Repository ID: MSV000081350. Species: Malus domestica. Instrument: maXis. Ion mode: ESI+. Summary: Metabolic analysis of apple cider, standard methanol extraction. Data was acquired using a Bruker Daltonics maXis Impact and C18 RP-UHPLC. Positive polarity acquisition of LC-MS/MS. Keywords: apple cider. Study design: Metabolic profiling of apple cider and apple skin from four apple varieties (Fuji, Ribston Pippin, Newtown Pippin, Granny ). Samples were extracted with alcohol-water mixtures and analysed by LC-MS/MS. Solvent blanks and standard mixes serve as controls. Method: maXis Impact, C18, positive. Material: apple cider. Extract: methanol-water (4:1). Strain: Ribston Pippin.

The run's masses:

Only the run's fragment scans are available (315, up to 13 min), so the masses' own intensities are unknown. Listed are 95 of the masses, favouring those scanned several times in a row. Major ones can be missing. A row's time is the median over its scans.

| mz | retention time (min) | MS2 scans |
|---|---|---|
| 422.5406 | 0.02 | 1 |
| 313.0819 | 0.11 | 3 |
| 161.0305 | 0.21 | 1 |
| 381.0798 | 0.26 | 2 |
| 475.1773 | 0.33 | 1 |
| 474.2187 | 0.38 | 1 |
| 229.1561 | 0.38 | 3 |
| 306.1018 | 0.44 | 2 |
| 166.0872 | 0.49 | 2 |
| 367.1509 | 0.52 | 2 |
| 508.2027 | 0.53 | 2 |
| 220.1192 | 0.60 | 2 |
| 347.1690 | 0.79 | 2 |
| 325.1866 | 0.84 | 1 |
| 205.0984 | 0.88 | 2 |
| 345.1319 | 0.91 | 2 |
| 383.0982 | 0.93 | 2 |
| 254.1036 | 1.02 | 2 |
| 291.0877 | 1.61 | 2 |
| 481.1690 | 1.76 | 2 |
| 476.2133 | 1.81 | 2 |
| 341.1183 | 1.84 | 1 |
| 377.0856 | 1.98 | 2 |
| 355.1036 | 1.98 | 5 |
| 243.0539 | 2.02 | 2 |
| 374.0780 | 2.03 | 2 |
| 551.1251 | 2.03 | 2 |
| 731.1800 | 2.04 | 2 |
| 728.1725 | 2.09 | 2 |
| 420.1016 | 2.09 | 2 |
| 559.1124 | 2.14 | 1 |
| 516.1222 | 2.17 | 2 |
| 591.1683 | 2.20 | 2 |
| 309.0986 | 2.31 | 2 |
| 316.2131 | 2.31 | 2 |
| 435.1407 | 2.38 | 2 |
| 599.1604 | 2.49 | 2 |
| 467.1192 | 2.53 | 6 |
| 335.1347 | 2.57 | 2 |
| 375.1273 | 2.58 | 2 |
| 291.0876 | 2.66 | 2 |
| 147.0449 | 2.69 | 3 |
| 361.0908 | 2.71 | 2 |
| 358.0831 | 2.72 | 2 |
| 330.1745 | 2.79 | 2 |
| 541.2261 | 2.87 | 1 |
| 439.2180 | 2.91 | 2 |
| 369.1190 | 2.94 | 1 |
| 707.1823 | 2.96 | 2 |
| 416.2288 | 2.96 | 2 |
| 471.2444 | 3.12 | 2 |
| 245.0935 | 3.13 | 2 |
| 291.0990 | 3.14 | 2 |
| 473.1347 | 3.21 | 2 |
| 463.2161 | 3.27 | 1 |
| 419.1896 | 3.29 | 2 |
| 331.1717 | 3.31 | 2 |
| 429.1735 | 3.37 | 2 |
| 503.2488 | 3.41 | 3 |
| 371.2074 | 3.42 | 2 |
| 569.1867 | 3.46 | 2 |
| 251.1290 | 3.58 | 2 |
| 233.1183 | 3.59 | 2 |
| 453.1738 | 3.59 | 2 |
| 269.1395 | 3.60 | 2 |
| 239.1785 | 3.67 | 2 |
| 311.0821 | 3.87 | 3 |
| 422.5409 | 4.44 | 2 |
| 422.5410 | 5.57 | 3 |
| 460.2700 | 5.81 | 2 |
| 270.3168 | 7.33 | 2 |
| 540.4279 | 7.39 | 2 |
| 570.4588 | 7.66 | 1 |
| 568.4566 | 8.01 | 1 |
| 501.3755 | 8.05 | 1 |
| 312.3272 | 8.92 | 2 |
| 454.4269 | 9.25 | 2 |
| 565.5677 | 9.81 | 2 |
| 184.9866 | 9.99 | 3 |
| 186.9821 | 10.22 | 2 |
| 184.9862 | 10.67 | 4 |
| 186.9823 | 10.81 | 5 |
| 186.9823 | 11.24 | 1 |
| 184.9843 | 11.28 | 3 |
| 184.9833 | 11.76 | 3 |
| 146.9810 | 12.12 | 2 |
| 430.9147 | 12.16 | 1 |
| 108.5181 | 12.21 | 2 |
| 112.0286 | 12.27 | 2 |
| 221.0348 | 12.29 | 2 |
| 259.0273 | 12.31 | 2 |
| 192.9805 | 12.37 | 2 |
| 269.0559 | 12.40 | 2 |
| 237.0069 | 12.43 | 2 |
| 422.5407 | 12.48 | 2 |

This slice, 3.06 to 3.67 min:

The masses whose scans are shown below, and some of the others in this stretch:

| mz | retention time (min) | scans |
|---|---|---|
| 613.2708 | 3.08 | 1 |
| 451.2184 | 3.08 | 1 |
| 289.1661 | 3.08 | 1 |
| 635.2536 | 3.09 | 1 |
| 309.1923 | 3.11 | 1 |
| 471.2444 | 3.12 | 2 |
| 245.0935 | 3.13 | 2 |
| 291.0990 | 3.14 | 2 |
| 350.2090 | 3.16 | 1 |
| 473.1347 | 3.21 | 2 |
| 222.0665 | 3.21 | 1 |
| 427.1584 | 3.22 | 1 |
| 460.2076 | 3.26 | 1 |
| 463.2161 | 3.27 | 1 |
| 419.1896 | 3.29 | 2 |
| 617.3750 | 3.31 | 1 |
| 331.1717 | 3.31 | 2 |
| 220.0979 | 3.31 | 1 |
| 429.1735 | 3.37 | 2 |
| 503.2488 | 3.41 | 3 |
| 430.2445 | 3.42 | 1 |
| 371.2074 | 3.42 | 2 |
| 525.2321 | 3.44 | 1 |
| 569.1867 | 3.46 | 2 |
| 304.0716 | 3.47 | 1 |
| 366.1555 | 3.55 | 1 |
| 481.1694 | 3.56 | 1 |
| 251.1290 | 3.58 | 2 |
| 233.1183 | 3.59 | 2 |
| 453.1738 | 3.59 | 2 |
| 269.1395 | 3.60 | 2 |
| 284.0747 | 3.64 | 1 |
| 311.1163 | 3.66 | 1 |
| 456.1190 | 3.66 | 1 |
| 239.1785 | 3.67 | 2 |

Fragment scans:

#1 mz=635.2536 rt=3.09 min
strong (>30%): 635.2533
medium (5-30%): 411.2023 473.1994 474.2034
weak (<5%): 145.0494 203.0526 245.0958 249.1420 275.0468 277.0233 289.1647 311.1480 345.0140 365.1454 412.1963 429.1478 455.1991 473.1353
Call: Ion C26H44NaO16+, likely [M+Na]+ of C26H44O16; structure open. A better scan would help confirm this.
Ranked candidates for C26H44O16 [M+Na]+:
- CC(CC=CCC(C)C(CC(=O)O)OC1OC(CO)C(O)C(O)C1O)C(CC(=O)O)OC1OC(CO)C(O)C(O)C1O (0.15)
- none of these (0.85)
Assigned peaks:
- m/z 635.2533 precursor
- m/z 473.1994 C20H34NaO11+ loss of C6H10O5
- m/z 365.1454 C15H25O10+
- m/z 311.1480 C14H24NaO6+
- m/z 289.1647 C14H25O6+
- m/z 245.0958 C18H13O+
- m/z 203.0526 C6H12NaO6+
- m/z 145.0494 C6H9O4+

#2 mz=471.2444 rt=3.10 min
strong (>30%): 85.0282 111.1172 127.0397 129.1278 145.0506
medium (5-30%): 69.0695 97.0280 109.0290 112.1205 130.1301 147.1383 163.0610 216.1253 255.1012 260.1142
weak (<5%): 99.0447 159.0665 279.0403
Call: [M+H]+ of C20H38O12; a weak lead is CC(C)CCC(O)CCOC1OC(CO)C(O)C(O)C1OC1OC(CO)C(O)C(O)C1O or something close to it.
Assigned peaks:
- m/z 255.1012 C16H15O3+
- m/z 163.0610 C6H11O5+
- m/z 159.0665 C7H11O4+
- m/z 147.1383 C8H19O2+
- m/z 145.0506 C6H9O4+
- m/z 129.1278 C8H17O+
- m/z 127.0397 C6H7O3+
- m/z 111.1172 C8H15+
- m/z 109.0290 C6H5O2+
- m/z 99.0447 C5H7O2+
- m/z 97.0280 C5H5O2+
- m/z 85.0282 C4H5O2+
- m/z 69.0695 C5H9+

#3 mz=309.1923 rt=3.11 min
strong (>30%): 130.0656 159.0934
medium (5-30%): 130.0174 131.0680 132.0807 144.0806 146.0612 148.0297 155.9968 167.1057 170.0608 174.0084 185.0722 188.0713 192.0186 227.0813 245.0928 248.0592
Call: Ion formula C14H29O7+; adduct and structure open. A better scan would help confirm this. Much of the strong signal is not assigned to this ion.

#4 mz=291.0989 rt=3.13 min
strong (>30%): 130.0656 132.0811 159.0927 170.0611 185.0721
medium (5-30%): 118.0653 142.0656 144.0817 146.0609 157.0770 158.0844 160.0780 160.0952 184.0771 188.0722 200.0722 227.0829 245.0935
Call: Tentatively Malonyltryptophan, O=C(O)CC(=O)NC(Cc1c[nH]c2ccccc12)C(=O)O (C14H14N2O5, [M+H]+).
Ranked candidates for C14H14N2O5 [M+H]+:
- Malonyltryptophan, O=C(O)CC(=O)NC(Cc1c[nH]c2ccccc12)C(=O)O (0.67)
- none of these (0.33)
Assigned peaks:
- m/z 245.0935 C13H13N2O3+ loss of CH2O2
- m/z 227.0829 C13H11N2O2+ loss of CH2O2 + H2O
- m/z 200.0722 C12H10NO2+ loss of C2H5NO3
- m/z 188.0722 C11H10NO2+ loss of C3H5NO3
- m/z 185.0721 C11H9N2O+ loss of C3H6O4
- m/z 184.0771 C12H10NO+ loss of C2H5NO4
- m/z 170.0611 C11H8NO+ loss of C3H7NO4
- m/z 159.0927 C10H11N2+ loss of C4H4O5
- m/z 157.0770 C10H9N2+ loss of C4H6O5
- m/z 146.0609 C9H8NO+ loss of C5H7NO4
- m/z 144.0817 C10H10N+ loss of C4H5NO5
- m/z 142.0656 C10H8N+ loss of C4H7NO5
- m/z 132.0811 C9H10N+ loss of C5H5NO5
- m/z 130.0656 C9H8N+ loss of C5H7NO5
- m/z 118.0653 C8H8N+ loss of C6H7NO5

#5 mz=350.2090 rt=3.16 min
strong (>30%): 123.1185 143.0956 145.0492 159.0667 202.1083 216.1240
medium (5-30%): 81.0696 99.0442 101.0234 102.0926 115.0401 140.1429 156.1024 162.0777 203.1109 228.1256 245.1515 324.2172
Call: Ion C18H28N3O4+, likely [M+H]+ of C18H27N3O4; structure open. A better scan would help confirm this.
Assigned peaks:
- m/z 245.1515 C11H21N2O4+ loss of C7H7N
- m/z 216.1240 C10H18NO4+ loss of C8H10N2
- m/z 202.1083 C9H16NO4+ loss of C9H12N2
- m/z 159.0667 C7H11O4+ loss of C11H17N3
- m/z 156.1024 C8H14NO2+ loss of C10H14N2O2
- m/z 145.0492 C6H9O4+
- m/z 140.1429 C9H18N+
- m/z 115.0401 C5H7O3+
- m/z 102.0926 C5H12NO+
- m/z 101.0234 C4H5O3+
- m/z 99.0442 C5H7O2+
- m/z 81.0696 C6H9+

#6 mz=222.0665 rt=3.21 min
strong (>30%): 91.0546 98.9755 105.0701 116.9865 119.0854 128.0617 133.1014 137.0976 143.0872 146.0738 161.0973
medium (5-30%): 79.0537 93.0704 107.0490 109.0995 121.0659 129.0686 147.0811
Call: Low-mass fragments fit 133.1014 C10H13+, 119.0854 C9H11+, 105.0701 C8H9+, 93.0704 C7H9+, 91.0546 C7H7+, 79.0537 C6H7+. Commonly read as 91.0546 (benzyl or tropylium), though other structures fit. Formula: undetermined. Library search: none.

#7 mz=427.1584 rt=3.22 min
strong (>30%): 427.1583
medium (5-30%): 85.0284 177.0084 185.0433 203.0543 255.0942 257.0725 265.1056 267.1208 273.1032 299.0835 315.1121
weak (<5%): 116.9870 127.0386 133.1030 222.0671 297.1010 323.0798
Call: Ion C18H28NaO10+, likely [M+Na]+ of C18H28O10; structure open.
Assigned peaks:
- m/z 427.1583 precursor
- m/z 267.1208 C12H20NaO5+ loss of C6H8O5
- m/z 265.1056 C12H18NaO5+ loss of C6H10O5
- m/z 222.0671 C15H10O2+•
- m/z 203.0543 C6H12NaO6+
- m/z 185.0433 C6H10NaO5+
- m/z 127.0386 C6H7O3+
- m/z 85.0284 C4H5O2+

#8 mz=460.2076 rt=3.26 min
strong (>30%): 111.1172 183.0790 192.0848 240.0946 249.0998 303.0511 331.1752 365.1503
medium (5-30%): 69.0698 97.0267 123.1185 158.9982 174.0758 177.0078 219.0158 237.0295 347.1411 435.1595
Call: Low-mass fragments fit 111.1172 C8H15+, 69.0698 C5H9+. Formula: undetermined. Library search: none.

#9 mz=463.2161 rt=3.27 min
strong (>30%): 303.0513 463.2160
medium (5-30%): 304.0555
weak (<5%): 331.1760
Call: Tentative composition C19H36NaO11+. A better scan would help confirm this. Much of the strong signal is not assigned to this ion.

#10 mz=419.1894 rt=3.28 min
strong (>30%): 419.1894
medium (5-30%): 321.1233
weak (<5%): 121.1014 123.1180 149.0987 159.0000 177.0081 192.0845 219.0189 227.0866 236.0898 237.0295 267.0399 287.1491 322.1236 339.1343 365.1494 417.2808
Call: Low-mass fragments fit 123.1180 C9H15+, 121.1014 C9H13+. Formula: undetermined. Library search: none.

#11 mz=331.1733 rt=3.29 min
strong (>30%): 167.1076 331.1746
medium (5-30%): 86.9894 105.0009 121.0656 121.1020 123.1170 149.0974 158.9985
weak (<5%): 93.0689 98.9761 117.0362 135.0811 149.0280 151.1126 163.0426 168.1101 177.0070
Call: Ion C14H28NaO7+, likely [M+Na]+ of C14H28O7; structure open. This ion alone may not settle the call.
Assigned peaks:
- m/z 331.1746 precursor
- m/z 167.1076 C10H15O2+
- m/z 151.1126 C10H15O+
- m/z 149.0974 C10H13O+
- m/z 135.0811 C9H11O+
- m/z 123.1170 C9H15+
- m/z 121.1020 C9H13+
- m/z 121.0656 C8H9O+

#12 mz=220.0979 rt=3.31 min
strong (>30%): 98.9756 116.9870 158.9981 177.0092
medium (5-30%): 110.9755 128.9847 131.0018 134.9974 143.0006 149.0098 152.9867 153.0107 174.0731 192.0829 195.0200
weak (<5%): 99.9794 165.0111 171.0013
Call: Reads as calcium adduct ion (CaC6H18N3O3+).

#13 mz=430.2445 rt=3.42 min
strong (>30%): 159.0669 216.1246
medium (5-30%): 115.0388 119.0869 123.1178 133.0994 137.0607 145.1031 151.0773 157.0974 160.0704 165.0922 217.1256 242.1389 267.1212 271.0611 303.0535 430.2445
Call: Low-mass fragments fit 165.0922 C10H13O2+, 137.0607 C8H9O2+, 123.1178 C9H15+, 115.0388 C5H7O3+. Formula: undetermined. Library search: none.

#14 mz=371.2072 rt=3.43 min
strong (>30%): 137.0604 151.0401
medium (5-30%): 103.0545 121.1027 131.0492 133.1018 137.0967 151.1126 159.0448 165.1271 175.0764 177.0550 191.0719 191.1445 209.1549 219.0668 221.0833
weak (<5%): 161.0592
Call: Ion C19H31O7+, likely [M+H]+ of C19H30O7; structure open.
Assigned peaks:
- m/z 209.1549 C13H21O2+ loss of C6H10O5
- m/z 191.1445 C13H19O+ loss of C6H12O6
- m/z 191.0719 C11H11O3+
- m/z 177.0550 C10H9O3+
- m/z 175.0764 C11H11O2+
- m/z 165.1271 C11H17O+
- m/z 159.0448 C10H7O2+
- m/z 151.1126 C10H15O+
- m/z 151.0401 C8H7O3+
- m/z 137.0967 C9H13O+
- m/z 137.0604 C8H9O2+
- m/z 133.1018 C10H13+
- m/z 131.0492 C9H7O+
- m/z 103.0545 C8H7+

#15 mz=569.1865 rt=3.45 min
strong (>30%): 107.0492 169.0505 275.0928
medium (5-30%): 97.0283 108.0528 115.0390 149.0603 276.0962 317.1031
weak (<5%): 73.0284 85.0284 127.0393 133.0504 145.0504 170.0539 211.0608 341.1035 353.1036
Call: Ion C26H33O14+, likely [M+H]+ of C26H32O14; structure open.
Assigned peaks:
- m/z 317.1031 C17H17O6+
- m/z 275.0928 C15H15O5+
- m/z 169.0505 C8H9O4+
- m/z 149.0603 C9H9O2+
- m/z 127.0393 C6H7O3+
- m/z 115.0390 C5H7O3+
- m/z 107.0492 C7H7O+
- m/z 97.0283 C5H5O2+

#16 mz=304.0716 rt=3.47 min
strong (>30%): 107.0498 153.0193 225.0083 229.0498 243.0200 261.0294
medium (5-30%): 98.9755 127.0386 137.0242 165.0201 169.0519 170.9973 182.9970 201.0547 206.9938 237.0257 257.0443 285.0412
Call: Reads as calcium adduct ion (CaC10H18NO7+).

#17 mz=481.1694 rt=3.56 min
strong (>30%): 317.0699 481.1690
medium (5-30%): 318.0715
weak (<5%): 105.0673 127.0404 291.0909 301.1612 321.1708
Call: Ion formula C21H30NaO11+; adduct and structure open. A better scan would help confirm this.

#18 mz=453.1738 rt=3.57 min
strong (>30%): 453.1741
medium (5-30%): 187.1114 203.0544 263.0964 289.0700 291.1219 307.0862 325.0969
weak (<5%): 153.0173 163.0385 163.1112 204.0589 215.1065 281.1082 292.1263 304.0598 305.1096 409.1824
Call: Tentative composition C20H30NaO10+. A better scan would help confirm this.

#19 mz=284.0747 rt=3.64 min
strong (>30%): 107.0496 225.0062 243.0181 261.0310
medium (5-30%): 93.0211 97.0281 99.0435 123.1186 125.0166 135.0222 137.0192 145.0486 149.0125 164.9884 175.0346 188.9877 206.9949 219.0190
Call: Reads as metal adduct ion.

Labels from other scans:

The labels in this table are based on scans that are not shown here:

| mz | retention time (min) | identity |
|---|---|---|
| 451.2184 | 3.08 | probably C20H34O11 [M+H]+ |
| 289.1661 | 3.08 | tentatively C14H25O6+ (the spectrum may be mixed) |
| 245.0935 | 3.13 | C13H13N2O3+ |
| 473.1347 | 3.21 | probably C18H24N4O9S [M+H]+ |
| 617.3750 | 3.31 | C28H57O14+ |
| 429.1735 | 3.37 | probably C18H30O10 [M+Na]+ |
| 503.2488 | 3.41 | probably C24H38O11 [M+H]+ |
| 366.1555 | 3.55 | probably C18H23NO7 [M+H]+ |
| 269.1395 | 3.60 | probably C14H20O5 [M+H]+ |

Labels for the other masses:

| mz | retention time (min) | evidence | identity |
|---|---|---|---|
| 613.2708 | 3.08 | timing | probably [M+H]+ of the molecule that gives 635.2536 (C26H44O16) |
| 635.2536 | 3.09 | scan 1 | probably C26H44O16 [M+Na]+ |
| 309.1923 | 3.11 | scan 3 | probably C14H29O7+ (the spectrum may be mixed) |
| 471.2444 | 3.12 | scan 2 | tentatively CC(C)CCC(O)CCOC1OC(CO)C(O)C(O)C1OC1OC(CO)C(O)C(O)C1O or an isomer, C20H38O12 [M+H]+ |
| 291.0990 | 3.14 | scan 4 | tentatively Malonyltryptophan, C14H14N2O5 [M+H]+ |
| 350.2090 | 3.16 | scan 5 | probably C18H27N3O4 [M+H]+ |
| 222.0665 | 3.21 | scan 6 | not assigned |
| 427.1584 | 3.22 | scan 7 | probably C18H28O10 [M+Na]+ |
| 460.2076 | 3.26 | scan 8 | not assigned |
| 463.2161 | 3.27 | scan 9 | tentatively C19H36NaO11+ (the spectrum may be mixed) |
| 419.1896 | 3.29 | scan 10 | not assigned |
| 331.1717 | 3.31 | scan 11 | probably C14H28O7 [M+Na]+ |
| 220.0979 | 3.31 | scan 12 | probably a calcium adduct ion |
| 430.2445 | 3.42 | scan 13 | not assigned |
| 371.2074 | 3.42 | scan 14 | probably C19H30O7 [M+H]+ |
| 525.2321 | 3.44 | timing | probably [M+Na]+ of the molecule that gives 503.2488 (C24H38O11) |
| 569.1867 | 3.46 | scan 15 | probably C26H32O14 [M+H]+ |
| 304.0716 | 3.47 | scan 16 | probably a calcium adduct ion |
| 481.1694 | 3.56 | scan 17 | probably C21H30NaO11+ |
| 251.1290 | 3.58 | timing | probably [M+H-H2O]+ of the molecule that gives 269.1395 (C14H20O5) |
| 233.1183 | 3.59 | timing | probably [M+H-2H2O]+ of the molecule that gives 269.1395 (C14H20O5) |
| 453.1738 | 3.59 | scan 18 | tentatively C20H30NaO10+ |
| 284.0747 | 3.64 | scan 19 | probably a metal adduct ion |
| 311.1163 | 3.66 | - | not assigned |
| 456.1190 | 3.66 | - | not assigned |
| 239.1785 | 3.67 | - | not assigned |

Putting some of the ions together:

- At 3.09 min, 2 masses probably come from one molecule, C26H44O16: 635.2536 [M+Na]+ and 613.2708 [M+H]+.
- At 3.41 min, 2 masses probably come from one molecule, C24H38O11: 503.2488 [M+H]+ and 525.2321 [M+Na]+.
- At 3.60 min, 3 masses probably come from one molecule, C14H20O5: 269.1395 [M+H]+, 251.1290 [M+H-H2O]+ and 233.1183 [M+H-2H2O]+.